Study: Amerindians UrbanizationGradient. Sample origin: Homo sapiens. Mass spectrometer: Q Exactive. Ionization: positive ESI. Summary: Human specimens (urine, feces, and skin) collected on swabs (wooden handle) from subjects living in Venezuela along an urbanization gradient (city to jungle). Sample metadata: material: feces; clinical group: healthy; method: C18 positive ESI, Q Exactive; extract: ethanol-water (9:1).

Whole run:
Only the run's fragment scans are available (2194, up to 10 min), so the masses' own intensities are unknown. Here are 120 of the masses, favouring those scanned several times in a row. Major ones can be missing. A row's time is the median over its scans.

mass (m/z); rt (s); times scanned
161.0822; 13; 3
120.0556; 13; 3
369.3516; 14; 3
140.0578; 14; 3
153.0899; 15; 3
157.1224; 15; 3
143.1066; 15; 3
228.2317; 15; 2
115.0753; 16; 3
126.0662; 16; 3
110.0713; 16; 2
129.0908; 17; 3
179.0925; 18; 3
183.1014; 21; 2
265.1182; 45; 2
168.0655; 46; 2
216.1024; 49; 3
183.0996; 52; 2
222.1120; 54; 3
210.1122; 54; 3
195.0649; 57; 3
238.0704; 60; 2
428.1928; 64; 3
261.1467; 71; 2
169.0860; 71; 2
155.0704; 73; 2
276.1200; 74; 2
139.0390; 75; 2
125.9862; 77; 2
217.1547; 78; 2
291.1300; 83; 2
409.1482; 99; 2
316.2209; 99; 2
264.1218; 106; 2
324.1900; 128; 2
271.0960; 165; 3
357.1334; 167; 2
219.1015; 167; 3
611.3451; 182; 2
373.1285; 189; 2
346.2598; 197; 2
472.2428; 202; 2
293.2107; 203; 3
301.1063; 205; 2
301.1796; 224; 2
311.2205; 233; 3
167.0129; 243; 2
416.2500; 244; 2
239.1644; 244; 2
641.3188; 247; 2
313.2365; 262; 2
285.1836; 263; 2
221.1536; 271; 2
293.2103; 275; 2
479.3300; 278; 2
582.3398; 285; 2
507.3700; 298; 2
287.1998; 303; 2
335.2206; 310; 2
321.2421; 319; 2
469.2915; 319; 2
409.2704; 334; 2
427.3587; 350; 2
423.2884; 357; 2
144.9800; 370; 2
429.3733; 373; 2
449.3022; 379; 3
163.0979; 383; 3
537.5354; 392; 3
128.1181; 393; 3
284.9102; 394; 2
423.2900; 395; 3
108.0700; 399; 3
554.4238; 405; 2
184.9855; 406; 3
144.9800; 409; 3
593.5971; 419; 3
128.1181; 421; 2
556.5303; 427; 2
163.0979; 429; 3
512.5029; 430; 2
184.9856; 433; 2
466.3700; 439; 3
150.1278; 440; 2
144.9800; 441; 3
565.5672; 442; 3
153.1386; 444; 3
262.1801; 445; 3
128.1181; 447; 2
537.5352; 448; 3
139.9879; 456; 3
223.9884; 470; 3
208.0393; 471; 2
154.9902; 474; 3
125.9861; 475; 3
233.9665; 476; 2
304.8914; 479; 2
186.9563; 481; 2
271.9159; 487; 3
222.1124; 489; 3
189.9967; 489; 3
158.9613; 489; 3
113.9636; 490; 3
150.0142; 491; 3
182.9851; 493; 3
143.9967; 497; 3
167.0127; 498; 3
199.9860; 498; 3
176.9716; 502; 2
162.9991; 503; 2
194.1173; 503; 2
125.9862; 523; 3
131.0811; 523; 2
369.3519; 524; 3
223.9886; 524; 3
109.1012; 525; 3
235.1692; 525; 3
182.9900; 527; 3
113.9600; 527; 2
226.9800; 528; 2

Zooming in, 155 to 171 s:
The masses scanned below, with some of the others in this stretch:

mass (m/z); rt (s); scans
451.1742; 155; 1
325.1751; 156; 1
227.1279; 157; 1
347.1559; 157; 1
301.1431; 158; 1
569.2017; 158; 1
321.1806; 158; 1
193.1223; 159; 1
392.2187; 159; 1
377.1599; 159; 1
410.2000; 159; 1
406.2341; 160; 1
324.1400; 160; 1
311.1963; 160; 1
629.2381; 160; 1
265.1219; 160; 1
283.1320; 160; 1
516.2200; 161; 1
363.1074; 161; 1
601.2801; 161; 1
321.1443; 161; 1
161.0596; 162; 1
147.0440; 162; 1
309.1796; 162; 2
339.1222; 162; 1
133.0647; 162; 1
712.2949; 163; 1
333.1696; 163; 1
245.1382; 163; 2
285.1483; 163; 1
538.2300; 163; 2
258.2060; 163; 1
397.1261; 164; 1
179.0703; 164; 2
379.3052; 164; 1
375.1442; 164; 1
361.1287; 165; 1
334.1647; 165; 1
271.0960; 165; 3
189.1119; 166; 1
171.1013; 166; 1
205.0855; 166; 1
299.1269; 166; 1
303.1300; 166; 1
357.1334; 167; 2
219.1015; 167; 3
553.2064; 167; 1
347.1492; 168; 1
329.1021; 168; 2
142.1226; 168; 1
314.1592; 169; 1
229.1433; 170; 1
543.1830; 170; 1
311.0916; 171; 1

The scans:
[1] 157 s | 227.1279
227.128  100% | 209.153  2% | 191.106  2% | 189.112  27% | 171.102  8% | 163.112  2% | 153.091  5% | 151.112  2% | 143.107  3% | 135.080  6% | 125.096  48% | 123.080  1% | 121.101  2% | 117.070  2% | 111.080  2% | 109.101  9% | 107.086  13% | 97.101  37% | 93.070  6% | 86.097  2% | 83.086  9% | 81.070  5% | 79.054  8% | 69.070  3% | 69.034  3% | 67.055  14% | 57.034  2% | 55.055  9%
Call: Ion formula C12H19O4+; adduct and structure open. (p = 1.00).
Peaks: 55.055 C4H7+ | 57.034 C3H5O+ | 67.055 C5H7+ | 69.034 C4H5O+ | 69.070 C5H9+ | 79.054 C6H7+ | 81.070 C6H9+ | 83.086 C6H11+ | 93.070 C7H9+ | 97.101 C7H13+ | 107.086 C8H11+ | 109.101 C8H13+ | 111.080 C7H11O+ | 117.070 C9H9+ | 125.096 C8H13O+ | 135.080 C9H11O+ (loss of C3H8O3) | 143.107 C8H15O2+ (loss of C4H4O2) | 153.091 C9H13O2+ (loss of C3H6O2) | 171.102 C9H15O3+ (loss of C3H4O) | 189.112 C9H17O4+ (loss of C3H2) | 191.106 C12H15O2+ (loss of 2 H2O) | 227.128 C12H19O4+ precursor

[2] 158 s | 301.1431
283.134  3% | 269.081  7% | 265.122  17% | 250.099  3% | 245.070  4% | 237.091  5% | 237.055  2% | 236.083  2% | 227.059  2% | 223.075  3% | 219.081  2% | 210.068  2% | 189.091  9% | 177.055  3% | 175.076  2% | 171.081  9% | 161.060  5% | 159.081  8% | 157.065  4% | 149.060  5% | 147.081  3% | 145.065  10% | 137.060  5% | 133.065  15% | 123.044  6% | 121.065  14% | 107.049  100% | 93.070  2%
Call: Ion C18H21O4+, likely [M+H]+ of C18H20O4; structure open. (p = 0.85).
Peaks: 107.049 C7H7O+ | 121.065 C8H9O+ | 123.044 C7H7O2+ | 133.065 C9H9O+ | 137.060 C8H9O2+ | 145.065 C10H9O+ | 149.060 C9H9O2+ | 159.081 C11H11O+ | 161.060 C10H9O2+ | 171.081 C12H11O+ | 189.091 C12H13O2+ | 237.091 C16H13O2+ | 265.122 C18H17O2+ (loss of 2 H2O)

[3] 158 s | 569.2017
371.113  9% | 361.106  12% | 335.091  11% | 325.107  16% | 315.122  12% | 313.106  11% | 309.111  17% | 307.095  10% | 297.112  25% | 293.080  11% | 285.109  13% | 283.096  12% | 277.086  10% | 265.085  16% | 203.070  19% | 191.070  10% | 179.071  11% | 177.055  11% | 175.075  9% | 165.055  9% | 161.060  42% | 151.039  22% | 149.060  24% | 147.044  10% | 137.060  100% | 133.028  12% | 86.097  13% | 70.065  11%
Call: Low-mass fragments fit 86.097 C5H12N+, 70.065 C4H8N+.

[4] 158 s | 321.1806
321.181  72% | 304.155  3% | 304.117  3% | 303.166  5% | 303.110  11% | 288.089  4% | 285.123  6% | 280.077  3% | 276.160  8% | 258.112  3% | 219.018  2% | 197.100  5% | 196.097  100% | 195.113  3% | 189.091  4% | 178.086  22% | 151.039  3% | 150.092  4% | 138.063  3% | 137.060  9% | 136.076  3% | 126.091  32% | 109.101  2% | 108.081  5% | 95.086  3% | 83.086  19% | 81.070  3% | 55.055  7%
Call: Best ion formula, uncertain: C17H25N2O4+. (p = 0.81).
Peaks: 55.055 C4H7+ | 83.086 C6H11+ | 108.081 C7H10N+ | 126.091 C7H12NO+ | 137.060 C8H9O2+ | 150.092 C9H12NO+ | 178.086 C10H12NO2+ | 189.091 C12H13O2+ | 196.097 C10H14NO3+ | 276.160 C16H22NO3+ (loss of CH3NO) | 321.181 C17H25N2O4+ precursor

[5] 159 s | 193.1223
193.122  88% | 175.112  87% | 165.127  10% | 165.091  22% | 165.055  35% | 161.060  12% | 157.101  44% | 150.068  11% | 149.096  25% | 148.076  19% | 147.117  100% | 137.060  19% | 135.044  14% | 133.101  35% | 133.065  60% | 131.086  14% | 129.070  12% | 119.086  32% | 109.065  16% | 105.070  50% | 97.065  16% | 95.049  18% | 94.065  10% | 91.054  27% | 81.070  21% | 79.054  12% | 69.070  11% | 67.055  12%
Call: Ion formula C12H17O2+; adduct and structure open. (p = 1.00).
Peaks: 67.055 C5H7+ | 69.070 C5H9+ | 79.054 C6H7+ | 81.070 C6H9+ | 91.054 C7H7+ | 95.049 C6H7O+ (loss of C6H10O) | 97.065 C6H9O+ (loss of C6H8O) | 105.070 C8H9+ (loss of C4H8O2) | 109.065 C7H9O+ (loss of C5H8O) | 119.086 C9H11+ (loss of C3H6O2) | 129.070 C10H9+ | 131.086 C10H11+ (loss of C2H6O2) | 133.065 C9H9O+ (loss of C3H8O) | 133.101 C10H13+ (loss of C2H4O2) | 135.044 C8H7O2+ (loss of C4H10) | 137.060 C8H9O2+ (loss of C4H8) | 147.117 C11H15+ (loss of CH2O2) | 149.096 C10H13O+ (loss of C2H4O) | 150.068 C9H10O2+• | 157.101 C12H13+ (loss of 2 H2O) | 165.091 C10H13O2+ (loss of C2H4) | 165.127 C11H17O+ (loss of CO) | 175.112 C12H15O+ (loss of H2O) | 193.122 C12H17O2+ precursor

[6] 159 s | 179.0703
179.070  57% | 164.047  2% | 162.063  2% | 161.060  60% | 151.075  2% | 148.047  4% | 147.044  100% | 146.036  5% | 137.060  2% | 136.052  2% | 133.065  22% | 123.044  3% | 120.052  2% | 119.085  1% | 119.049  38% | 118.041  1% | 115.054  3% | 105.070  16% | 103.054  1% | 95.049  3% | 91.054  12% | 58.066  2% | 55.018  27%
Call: [M+H]+, C10H10O3, COc1cc(C=CC=O)ccc1O, Coniferyl aldehyde [level 2] Isomers are not excluded. Class: Benzenoids > Phenols.
Peaks: 55.018 C3H3O+ | 91.054 C7H7+ benzyl/tropylium | 95.049 C6H7O+ (loss of C4H4O2) | 103.054 C8H7+ (loss of C2H4O3) | 105.070 C8H9+ (loss of C2H2O3) | 115.054 C9H7+ (loss of CH2O2 + H2O) | 119.049 C8H7O+ (loss of C2H4O2) | 123.044 C7H7O2+ from *c1ccc(O)c(OC)c1 | 133.065 C9H9O+ (loss of CH2O2) | 137.060 C8H9O2+ (loss of C2H2O) | 147.044 C9H7O2+ coumaroyl acylium | 151.075 C9H11O2+ (loss of CO) | 161.060 C10H9O2+ (loss of H2O) | 179.070 C10H11O3+ precursor

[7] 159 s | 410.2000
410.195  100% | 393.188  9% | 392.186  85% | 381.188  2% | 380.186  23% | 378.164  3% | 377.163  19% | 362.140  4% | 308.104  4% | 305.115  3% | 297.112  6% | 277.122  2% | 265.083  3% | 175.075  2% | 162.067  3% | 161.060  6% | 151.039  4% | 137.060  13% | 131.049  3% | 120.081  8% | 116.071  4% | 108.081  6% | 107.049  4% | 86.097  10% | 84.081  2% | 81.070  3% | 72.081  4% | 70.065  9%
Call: Low-mass fragments fit 120.081 C8H10N+, 108.081 C7H10N+, 86.097 C5H12N+, 70.065 C4H8N+.

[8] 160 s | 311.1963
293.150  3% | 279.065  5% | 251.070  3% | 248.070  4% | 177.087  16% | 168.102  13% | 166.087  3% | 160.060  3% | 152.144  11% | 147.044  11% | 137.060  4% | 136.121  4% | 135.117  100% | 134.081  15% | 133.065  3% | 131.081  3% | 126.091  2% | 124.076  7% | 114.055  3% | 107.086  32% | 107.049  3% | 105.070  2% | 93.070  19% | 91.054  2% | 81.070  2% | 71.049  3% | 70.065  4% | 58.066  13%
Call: Formula candidates: C16H27N2O4+ 0.41. Low-mass fragments fit 152.144 C10H18N+, 135.117 C10H15+, 134.081 C5H12NO3+, 107.086 C8H11+, 93.070 C7H9+, 58.066 C3H8N+.

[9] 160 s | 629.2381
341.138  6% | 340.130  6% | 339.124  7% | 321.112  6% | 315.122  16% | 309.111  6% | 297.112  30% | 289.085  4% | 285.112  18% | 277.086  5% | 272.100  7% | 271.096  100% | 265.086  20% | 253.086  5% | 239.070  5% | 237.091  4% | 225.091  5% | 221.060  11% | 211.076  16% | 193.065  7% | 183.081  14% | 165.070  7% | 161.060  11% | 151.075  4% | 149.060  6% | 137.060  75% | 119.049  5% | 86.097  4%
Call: Best ion formula, uncertain: C36H37O10+. (p = 0.53).
Peaks: 119.049 C8H7O+ | 137.060 C8H9O2+ | 149.060 C9H9O2+ | 151.075 C9H11O2+ | 161.060 C10H9O2+ | 165.070 C13H9+ | 183.081 C13H11O+ | 193.065 C14H9O+ | 211.076 C14H11O2+ | 221.060 C15H9O2+ | 225.091 C15H13O2+ | 237.091 C16H13O2+ | 239.070 C15H11O3+ | 253.086 C16H13O3+ | 265.086 C17H13O3+ | 271.096 C16H15O4+ | 277.086 C18H13O3+ | 285.112 C17H17O4+ | 289.085 C19H13O3+ | 297.112 C18H17O4+ | 309.111 C19H17O4+ | 315.122 C18H19O5+ | 321.112 C20H17O4+ | 339.124 C20H19O5+ | 341.138 C20H21O5+

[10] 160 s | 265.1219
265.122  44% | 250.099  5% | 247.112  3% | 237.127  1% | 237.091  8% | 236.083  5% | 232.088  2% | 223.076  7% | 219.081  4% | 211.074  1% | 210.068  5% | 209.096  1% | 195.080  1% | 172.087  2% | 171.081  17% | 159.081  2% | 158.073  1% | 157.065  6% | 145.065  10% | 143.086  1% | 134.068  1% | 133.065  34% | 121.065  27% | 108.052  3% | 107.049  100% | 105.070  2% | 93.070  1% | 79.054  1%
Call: Comes out with scan 2, and the two masses fit one molecule, C18H20O4, as [M+H]+ there and [M+H-2H2O]+ here. So this ion is probably C18H17O2+.
Peaks: 107.049 C7H7O+ | 121.065 C8H9O+ | 133.065 C9H9O+ | 145.065 C10H9O+ | 157.065 C11H9O+ | 171.081 C12H11O+ (loss of C6H6O) | 219.081 C16H11O+ (loss of C2H6O) | 223.076 C15H11O2+ (loss of C3H6) | 237.091 C16H13O2+ (loss of C2H4) | 265.122 C18H17O2+ precursor

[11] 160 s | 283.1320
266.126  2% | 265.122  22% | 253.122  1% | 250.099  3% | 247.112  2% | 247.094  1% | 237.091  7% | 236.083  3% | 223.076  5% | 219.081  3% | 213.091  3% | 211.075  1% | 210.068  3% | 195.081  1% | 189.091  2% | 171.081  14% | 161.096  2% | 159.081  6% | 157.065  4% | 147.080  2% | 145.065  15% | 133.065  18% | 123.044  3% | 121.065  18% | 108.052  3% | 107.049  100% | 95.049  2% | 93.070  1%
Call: Appears at about the same time as scan 2, and the two masses fit one molecule, C18H20O4, as [M+H]+ there and [M+H-H2O]+ here. The ion is then C18H19O3+.
Peaks: 107.049 C7H7O+ | 121.065 C8H9O+ | 133.065 C9H9O+ | 145.065 C10H9O+ | 147.080 C10H11O+ | 157.065 C11H9O+ | 159.081 C11H11O+ | 161.096 C11H13O+ | 171.081 C12H11O+ | 265.122 C18H17O2+ (loss of H2O)

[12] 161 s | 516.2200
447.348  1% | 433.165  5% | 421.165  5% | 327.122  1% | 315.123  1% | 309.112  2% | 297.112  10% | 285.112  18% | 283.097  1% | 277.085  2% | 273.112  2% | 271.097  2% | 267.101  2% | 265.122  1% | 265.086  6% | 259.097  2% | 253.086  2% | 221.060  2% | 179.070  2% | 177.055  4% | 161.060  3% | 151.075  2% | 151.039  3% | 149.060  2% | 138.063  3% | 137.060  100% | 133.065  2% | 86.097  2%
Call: Ion C27H34NO9+, likely [M+NH4]+ of C27H30O9; structure open. (p = 0.94).
Chance of each structure for C27H30O9 [M+NH4]+: COc1cc(C(CO)C(O)c2cc(OC)c3c(c2)C(CO)C(c2ccc(O)c(OC)c2)O3)ccc1O, p=0.45 | none of these, p=0.55
Peaks: 137.060 C8H9O2+ | 177.055 C10H9O3+ | 265.086 C17H13O3+ | 285.112 C17H17O4+ | 297.112 C18H17O4+ | 421.165 C25H25O6+ | 433.165 C26H25O6+

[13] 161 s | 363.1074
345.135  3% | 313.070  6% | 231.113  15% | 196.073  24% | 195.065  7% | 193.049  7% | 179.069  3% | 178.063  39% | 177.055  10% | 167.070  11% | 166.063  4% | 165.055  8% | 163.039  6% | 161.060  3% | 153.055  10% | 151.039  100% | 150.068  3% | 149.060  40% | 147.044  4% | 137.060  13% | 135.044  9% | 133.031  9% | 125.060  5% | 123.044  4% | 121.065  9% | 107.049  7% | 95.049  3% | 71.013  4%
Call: Ion C18H19O8+, likely [M+H]+ of C18H18O8; structure open. (p = 0.88).
Chance of each structure for C18H18O8 [M+H]+: COc1cc(C(=O)C(CO)Oc2ccc(C(=O)O)cc2OC)ccc1O (in silico), p=0.18 | none of these, p=0.82
Peaks: 107.049 C7H7O+ | 121.065 C8H9O+ | 123.044 C7H7O2+ | 125.060 C7H9O2+ | 135.044 C8H7O2+ | 137.060 C8H9O2+ | 147.044 C9H7O2+ | 149.060 C9H9O2+ | 151.039 C8H7O3+ | 153.055 C8H9O3+ | 163.039 C9H7O3+ | 165.055 C9H9O3+ | 167.070 C9H11O3+ | 177.055 C10H9O3+ | 178.063 C10H10O3+• | 193.049 C10H9O4+ | 195.065 C10H11O4+ | 196.073 C10H12O4+• | 313.070 C17H13O6+

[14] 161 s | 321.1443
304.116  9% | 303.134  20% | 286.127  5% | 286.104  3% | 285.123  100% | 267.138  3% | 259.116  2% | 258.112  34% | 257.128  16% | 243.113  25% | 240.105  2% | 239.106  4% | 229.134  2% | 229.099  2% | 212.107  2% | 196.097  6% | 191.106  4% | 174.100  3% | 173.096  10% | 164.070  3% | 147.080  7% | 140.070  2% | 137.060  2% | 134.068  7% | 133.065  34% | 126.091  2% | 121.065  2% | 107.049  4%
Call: Best ion formula, uncertain: C16H21N2O5+. This scan alone may not settle the call. (p = 0.76).
Peaks: 107.049 C7H7O+ | 133.065 C9H9O+ | 147.080 C10H11O+ | 173.096 C12H13O+ | 196.097 C10H14NO3+ | 243.113 C14H15N2O2+ (loss of C2H6O3) | 257.128 C15H17N2O2+ (loss of CH2O2 + H2O) | 258.112 C15H16NO3+ (loss of CH5NO2) | 285.123 C16H17N2O3+ (loss of 2 H2O) | 303.134 C16H19N2O4+ (loss of H2O)

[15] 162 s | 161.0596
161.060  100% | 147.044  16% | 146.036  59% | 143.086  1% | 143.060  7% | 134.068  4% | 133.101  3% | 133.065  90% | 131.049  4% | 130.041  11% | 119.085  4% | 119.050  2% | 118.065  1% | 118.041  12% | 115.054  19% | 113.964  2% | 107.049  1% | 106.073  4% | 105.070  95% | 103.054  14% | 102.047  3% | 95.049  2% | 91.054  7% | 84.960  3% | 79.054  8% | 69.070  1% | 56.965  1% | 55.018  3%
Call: Ion formula C10H9O2+; adduct and structure open. (p = 1.00). Likely class: Cinnamic acids and derivatives.
Peaks: 79.054 C6H7+ (loss of C4H2O2) | 91.054 C7H7+ (loss of C3H2O2) | 103.054 C8H7+ (loss of C2H2O2) | 105.070 C8H9+ (loss of C2O2) | 115.054 C9H7+ (loss of CH2O2) | 118.041 C8H6O+• | 130.041 C9H6O+• | 133.065 C9H9O+ (loss of CO) | 146.036 C9H6O2+• | 147.044 C9H7O2+ (loss of CH2) | 161.060 C10H9O2+ precursor

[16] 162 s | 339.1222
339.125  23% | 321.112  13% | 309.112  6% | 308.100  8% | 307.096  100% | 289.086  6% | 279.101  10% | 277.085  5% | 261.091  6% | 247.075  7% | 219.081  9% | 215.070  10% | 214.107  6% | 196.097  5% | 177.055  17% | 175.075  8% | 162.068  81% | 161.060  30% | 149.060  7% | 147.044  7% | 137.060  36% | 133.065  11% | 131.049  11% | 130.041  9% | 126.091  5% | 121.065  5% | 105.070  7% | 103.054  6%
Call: Ion formula C20H19O5+; adduct and structure open. Possibly formed in the source. (p = 1.00).
Peaks: 103.054 C8H7+ | 105.070 C8H9+ | 121.065 C8H9O+ | 131.049 C9H7O+ | 133.065 C9H9O+ | 137.060 C8H9O2+ | 147.044 C9H7O2+ | 149.060 C9H9O2+ | 161.060 C10H9O2+ | 162.068 C10H10O2+• | 175.075 C11H11O2+ | 177.055 C10H9O3+ | 215.070 C13H11O3+ | 219.081 C16H11O+ | 247.075 C17H11O2+ (loss of C3H8O3) | 261.091 C18H13O2+ (loss of C2H6O3) | 277.085 C18H13O3+ (loss of C2H6O2) | 279.101 C18H15O3+ (loss of C2H4O2) | 289.086 C19H13O3+ | 307.096 C19H15O4+ (loss of CH4O) | 309.112 C19H17O4+ (loss of CH2O) | 321.112 C20H17O4+ (loss of H2O) | 339.125 C20H19O5+ precursor

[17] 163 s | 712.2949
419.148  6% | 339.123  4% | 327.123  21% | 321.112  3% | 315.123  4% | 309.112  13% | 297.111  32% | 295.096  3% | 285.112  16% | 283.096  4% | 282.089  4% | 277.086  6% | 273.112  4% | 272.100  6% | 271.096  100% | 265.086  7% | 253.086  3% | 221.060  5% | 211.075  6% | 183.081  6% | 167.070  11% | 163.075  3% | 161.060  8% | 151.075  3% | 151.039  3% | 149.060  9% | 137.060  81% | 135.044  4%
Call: Ion C37H46NO13+, likely [M+NH4]+ of C37H42O13; structure open. (p = 0.81).
Peaks: 137.060 C8H9O2+ | 149.060 C9H9O2+ | 161.060 C10H9O2+ | 167.070 C9H11O3+ | 183.081 C13H11O+ | 211.075 C14H11O2+ | 221.060 C15H9O2+ | 265.086 C17H13O3+ | 271.096 C16H15O4+ | 277.086 C18H13O3+ | 283.096 C17H15O4+ | 285.112 C17H17O4+ | 297.111 C18H17O4+ | 309.112 C19H17O4+ | 315.123 C18H19O5+ | 327.123 C19H19O5+ | 419.148 C25H23O6+

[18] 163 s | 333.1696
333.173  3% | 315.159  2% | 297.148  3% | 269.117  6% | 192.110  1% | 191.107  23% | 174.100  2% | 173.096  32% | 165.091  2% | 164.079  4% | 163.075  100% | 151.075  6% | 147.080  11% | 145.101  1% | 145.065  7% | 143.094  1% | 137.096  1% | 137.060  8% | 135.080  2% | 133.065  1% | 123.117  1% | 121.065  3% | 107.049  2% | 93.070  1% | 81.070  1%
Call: Ion formula C19H25O5+; adduct and structure open. (p = 1.00).
Peaks: 137.060 C8H9O2+ | 145.065 C10H9O+ | 147.080 C10H11O+ | 151.075 C9H11O2+ | 163.075 C10H11O2+ | 173.096 C12H13O+ | 191.107 C12H15O2+ | 269.117 C17H17O3+ | 333.173 C19H25O5+ precursor

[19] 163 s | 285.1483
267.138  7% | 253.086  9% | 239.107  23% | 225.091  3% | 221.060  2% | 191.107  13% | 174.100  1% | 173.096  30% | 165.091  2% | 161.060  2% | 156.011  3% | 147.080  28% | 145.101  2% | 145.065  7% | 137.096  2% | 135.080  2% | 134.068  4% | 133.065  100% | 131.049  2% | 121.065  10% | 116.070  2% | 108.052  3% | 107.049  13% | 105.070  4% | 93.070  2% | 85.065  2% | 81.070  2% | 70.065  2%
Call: Ion formula C18H21O3+; adduct and structure open. (p = 1.00).
Peaks: 105.070 C8H9+ | 107.049 C7H7O+ | 121.065 C8H9O+ | 133.065 C9H9O+ | 145.065 C10H9O+ | 147.080 C10H11O+ | 173.096 C12H13O+ | 191.107 C12H15O2+ (loss of C6H6O) | 239.107 C16H15O2+ (loss of C2H6O) | 267.138 C18H19O2+ (loss of H2O)

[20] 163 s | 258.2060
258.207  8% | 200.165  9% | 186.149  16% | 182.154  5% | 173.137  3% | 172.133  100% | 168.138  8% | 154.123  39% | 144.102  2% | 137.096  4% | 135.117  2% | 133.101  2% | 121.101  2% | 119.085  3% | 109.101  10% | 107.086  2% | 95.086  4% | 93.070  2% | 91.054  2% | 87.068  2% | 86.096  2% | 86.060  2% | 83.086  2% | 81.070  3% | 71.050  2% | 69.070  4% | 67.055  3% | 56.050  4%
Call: Ion formula C14H28NO3+; adduct and structure open. (p = 0.99).
Peaks: 56.050 C3H6N+ | 109.101 C8H13+ | 154.123 C9H16NO+ | 168.138 C10H18NO+ (loss of C4H10O2) | 172.133 C9H18NO2+ (loss of C5H10O) | 182.154 C11H20NO+ (loss of C3H8O2) | 186.149 C10H20NO2+ (loss of C4H8O) | 200.165 C11H22NO2+ (loss of C3H6O) | 258.207 C14H28NO3+ precursor

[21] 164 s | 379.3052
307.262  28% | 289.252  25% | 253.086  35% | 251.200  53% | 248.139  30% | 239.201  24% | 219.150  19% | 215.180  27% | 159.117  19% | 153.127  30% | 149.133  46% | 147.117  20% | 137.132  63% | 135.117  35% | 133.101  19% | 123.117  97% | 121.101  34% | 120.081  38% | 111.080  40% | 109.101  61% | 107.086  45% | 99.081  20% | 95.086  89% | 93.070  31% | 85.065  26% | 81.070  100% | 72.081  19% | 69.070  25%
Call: Low-mass fragments fit 159.117 C12H15+, 149.133 C11H17+, 147.117 C11H15+, 137.132 C10H17+, 135.117 C10H15+, 133.101 C10H13+, 123.117 C9H15+, 120.081 C8H10N+, 109.101 C8H13+, 107.086 C8H11+, 95.086 C7H11+, 93.070 C7H9+, 81.070 C6H9+, 72.081 C4H10N+, 69.070 C5H9+. Possible markers: 120.081 (phenylalanine immonium).

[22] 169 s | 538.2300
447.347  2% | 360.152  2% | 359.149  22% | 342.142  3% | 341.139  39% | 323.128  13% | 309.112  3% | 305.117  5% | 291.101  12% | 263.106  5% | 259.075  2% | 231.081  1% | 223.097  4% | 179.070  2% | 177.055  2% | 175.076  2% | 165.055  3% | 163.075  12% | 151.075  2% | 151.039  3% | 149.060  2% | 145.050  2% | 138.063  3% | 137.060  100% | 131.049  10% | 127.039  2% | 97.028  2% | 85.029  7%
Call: Tentatively Matairesinoside, COc1cc(CC2COC(=O)C2Cc2ccc(OC3OC(CO)C(O)C(O)C3O)c(OC)c2)ccc1O or a related isomer (C26H32O11, [M+NH4]+). (p = 0.52). Likely class: Lignan glycosides.
Peaks: 85.029 C4H5O2+ | 131.049 C9H7O+ | 137.060 C8H9O2+ | 163.075 C10H11O2+ | 263.106 C18H15O2+ | 291.101 C19H15O3+ | 341.139 C20H21O5+ | 359.149 C20H23O6+

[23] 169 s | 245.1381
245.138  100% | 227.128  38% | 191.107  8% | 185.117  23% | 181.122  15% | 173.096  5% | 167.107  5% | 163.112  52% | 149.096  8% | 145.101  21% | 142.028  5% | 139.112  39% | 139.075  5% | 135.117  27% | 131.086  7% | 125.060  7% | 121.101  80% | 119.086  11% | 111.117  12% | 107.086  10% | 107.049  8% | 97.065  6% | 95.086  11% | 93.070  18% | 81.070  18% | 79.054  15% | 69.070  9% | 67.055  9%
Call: Ion C12H21O5+, likely [M+H]+ of C12H20O5; structure open. (p = 0.94).
Chance of each structure for C12H20O5 [M+H]+: Pandangolide 1a, CC1CCCCCC(O)C(=O)C(O)CC(=O)O1, p=0.09 | 6-[5-(carboxymethyl)oxolan-2-yl]hexanoic acid, O=C(O)CCCCCC1CCC(CC(=O)O)O1, p=0.05 | O=C(O)CCCCCCCC1OC(=O)CC1O, p=0.03 | none of these, p=0.83
Peaks: 67.055 C5H7+ | 69.070 C5H9+ | 79.054 C6H7+ | 81.070 C6H9+ | 93.070 C7H9+ | 95.086 C7H11+ | 97.065 C6H9O+ | 107.049 C7H7O+ | 107.086 C8H11+ | 111.117 C8H15+ | 119.086 C9H11+ | 125.060 C7H9O2+ | 131.086 C10H11+ | 135.117 C10H15+ | 139.075 C8H11O2+ | 139.112 C9H15O+ | 145.101 C11H13+ | 149.096 C10H13O+ | 163.112 C11H15O+ | 167.107 C10H15O2+ (loss of C2H6O3) | 173.096 C12H13O+ | 181.122 C11H17O2+ (loss of CH2O2 + H2O) | 185.117 C10H17O3+ (loss of C2H4O2) | 191.107 C12H15O2+ (loss of 3 H2O) | 227.128 C12H19O4+ (loss of H2O) | 245.138 C12H21O5+ precursor

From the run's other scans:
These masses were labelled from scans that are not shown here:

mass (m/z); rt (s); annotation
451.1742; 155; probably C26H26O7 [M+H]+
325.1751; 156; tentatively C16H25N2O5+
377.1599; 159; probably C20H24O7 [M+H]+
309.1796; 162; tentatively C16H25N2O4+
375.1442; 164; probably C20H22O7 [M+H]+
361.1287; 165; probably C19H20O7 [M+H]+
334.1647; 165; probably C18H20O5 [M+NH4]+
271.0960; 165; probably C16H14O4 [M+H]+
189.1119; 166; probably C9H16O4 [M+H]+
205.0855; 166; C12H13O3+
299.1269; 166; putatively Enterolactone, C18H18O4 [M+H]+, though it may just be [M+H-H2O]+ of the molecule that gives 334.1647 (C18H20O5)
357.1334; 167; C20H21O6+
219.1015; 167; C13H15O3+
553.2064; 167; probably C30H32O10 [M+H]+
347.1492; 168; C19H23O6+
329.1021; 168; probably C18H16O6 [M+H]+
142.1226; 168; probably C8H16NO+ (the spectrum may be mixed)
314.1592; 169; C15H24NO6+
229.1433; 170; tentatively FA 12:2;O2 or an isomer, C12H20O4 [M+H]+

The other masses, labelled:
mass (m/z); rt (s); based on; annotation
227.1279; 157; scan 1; C12H19O4+
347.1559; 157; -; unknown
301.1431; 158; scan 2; probably C18H20O4 [M+H]+
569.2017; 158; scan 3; unknown
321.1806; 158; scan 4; tentatively C17H25N2O4+
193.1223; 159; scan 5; C12H17O2+
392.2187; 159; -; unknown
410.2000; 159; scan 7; unknown
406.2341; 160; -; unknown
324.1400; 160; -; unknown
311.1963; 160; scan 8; unknown
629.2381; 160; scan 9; tentatively C36H37O10+
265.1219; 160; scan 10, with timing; probably [M+H-2H2O]+ of the molecule that gives 301.1431 (C18H20O4)
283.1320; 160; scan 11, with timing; probably [M+H-H2O]+ of the molecule that gives 301.1431 (C18H20O4)
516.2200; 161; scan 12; probably C27H30O9 [M+NH4]+
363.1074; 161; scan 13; probably C18H18O8 [M+H]+
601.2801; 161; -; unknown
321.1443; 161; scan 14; tentatively C16H21N2O5+
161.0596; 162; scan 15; C10H9O2+
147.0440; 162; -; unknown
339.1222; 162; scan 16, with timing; C20H19O5+, though it may just be [M+Na]+ of the molecule that gives 334.1647 (C18H20O5)
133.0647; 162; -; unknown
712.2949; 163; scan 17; probably C37H42O13 [M+NH4]+
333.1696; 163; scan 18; C19H25O5+
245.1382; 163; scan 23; probably C12H20O5 [M+H]+
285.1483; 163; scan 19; C18H21O3+
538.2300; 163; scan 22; tentatively Matairesinoside or an isomer, C26H32O11 [M+NH4]+
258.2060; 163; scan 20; C14H28NO3+
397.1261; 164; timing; probably [M+Na]+ of the molecule that gives 375.1442 (C20H22O7)
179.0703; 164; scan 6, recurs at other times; putatively Coniferyl aldehyde, C10H10O3 [M+H]+ (perhaps background, or a peak's tail)
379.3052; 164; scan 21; unknown
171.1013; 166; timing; probably [M+H-H2O]+ of the molecule that gives 189.1119 (C9H16O4)
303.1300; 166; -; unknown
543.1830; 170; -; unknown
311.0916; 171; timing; probably [M+H-H2O]+ of the molecule that gives 329.1021 (C18H16O6)

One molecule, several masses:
- At 158 s, 3 masses probably come from one molecule, C18H20O4: 301.1431 [M+H]+, 283.1320 [M+H-H2O]+ and 265.1219 [M+H-2H2O]+.
- At 164 s, 2 masses probably come from one molecule, C20H22O7: 375.1442 [M+H]+ and 397.1261 [M+Na]+.
- At 166 s, 2 masses probably come from one molecule, C9H16O4: 189.1119 [M+H]+ and 171.1013 [M+H-H2O]+.
- At 168 s, 2 masses probably come from one molecule, C18H16O6: 329.1021 [M+H]+ and 311.0916 [M+H-H2O]+.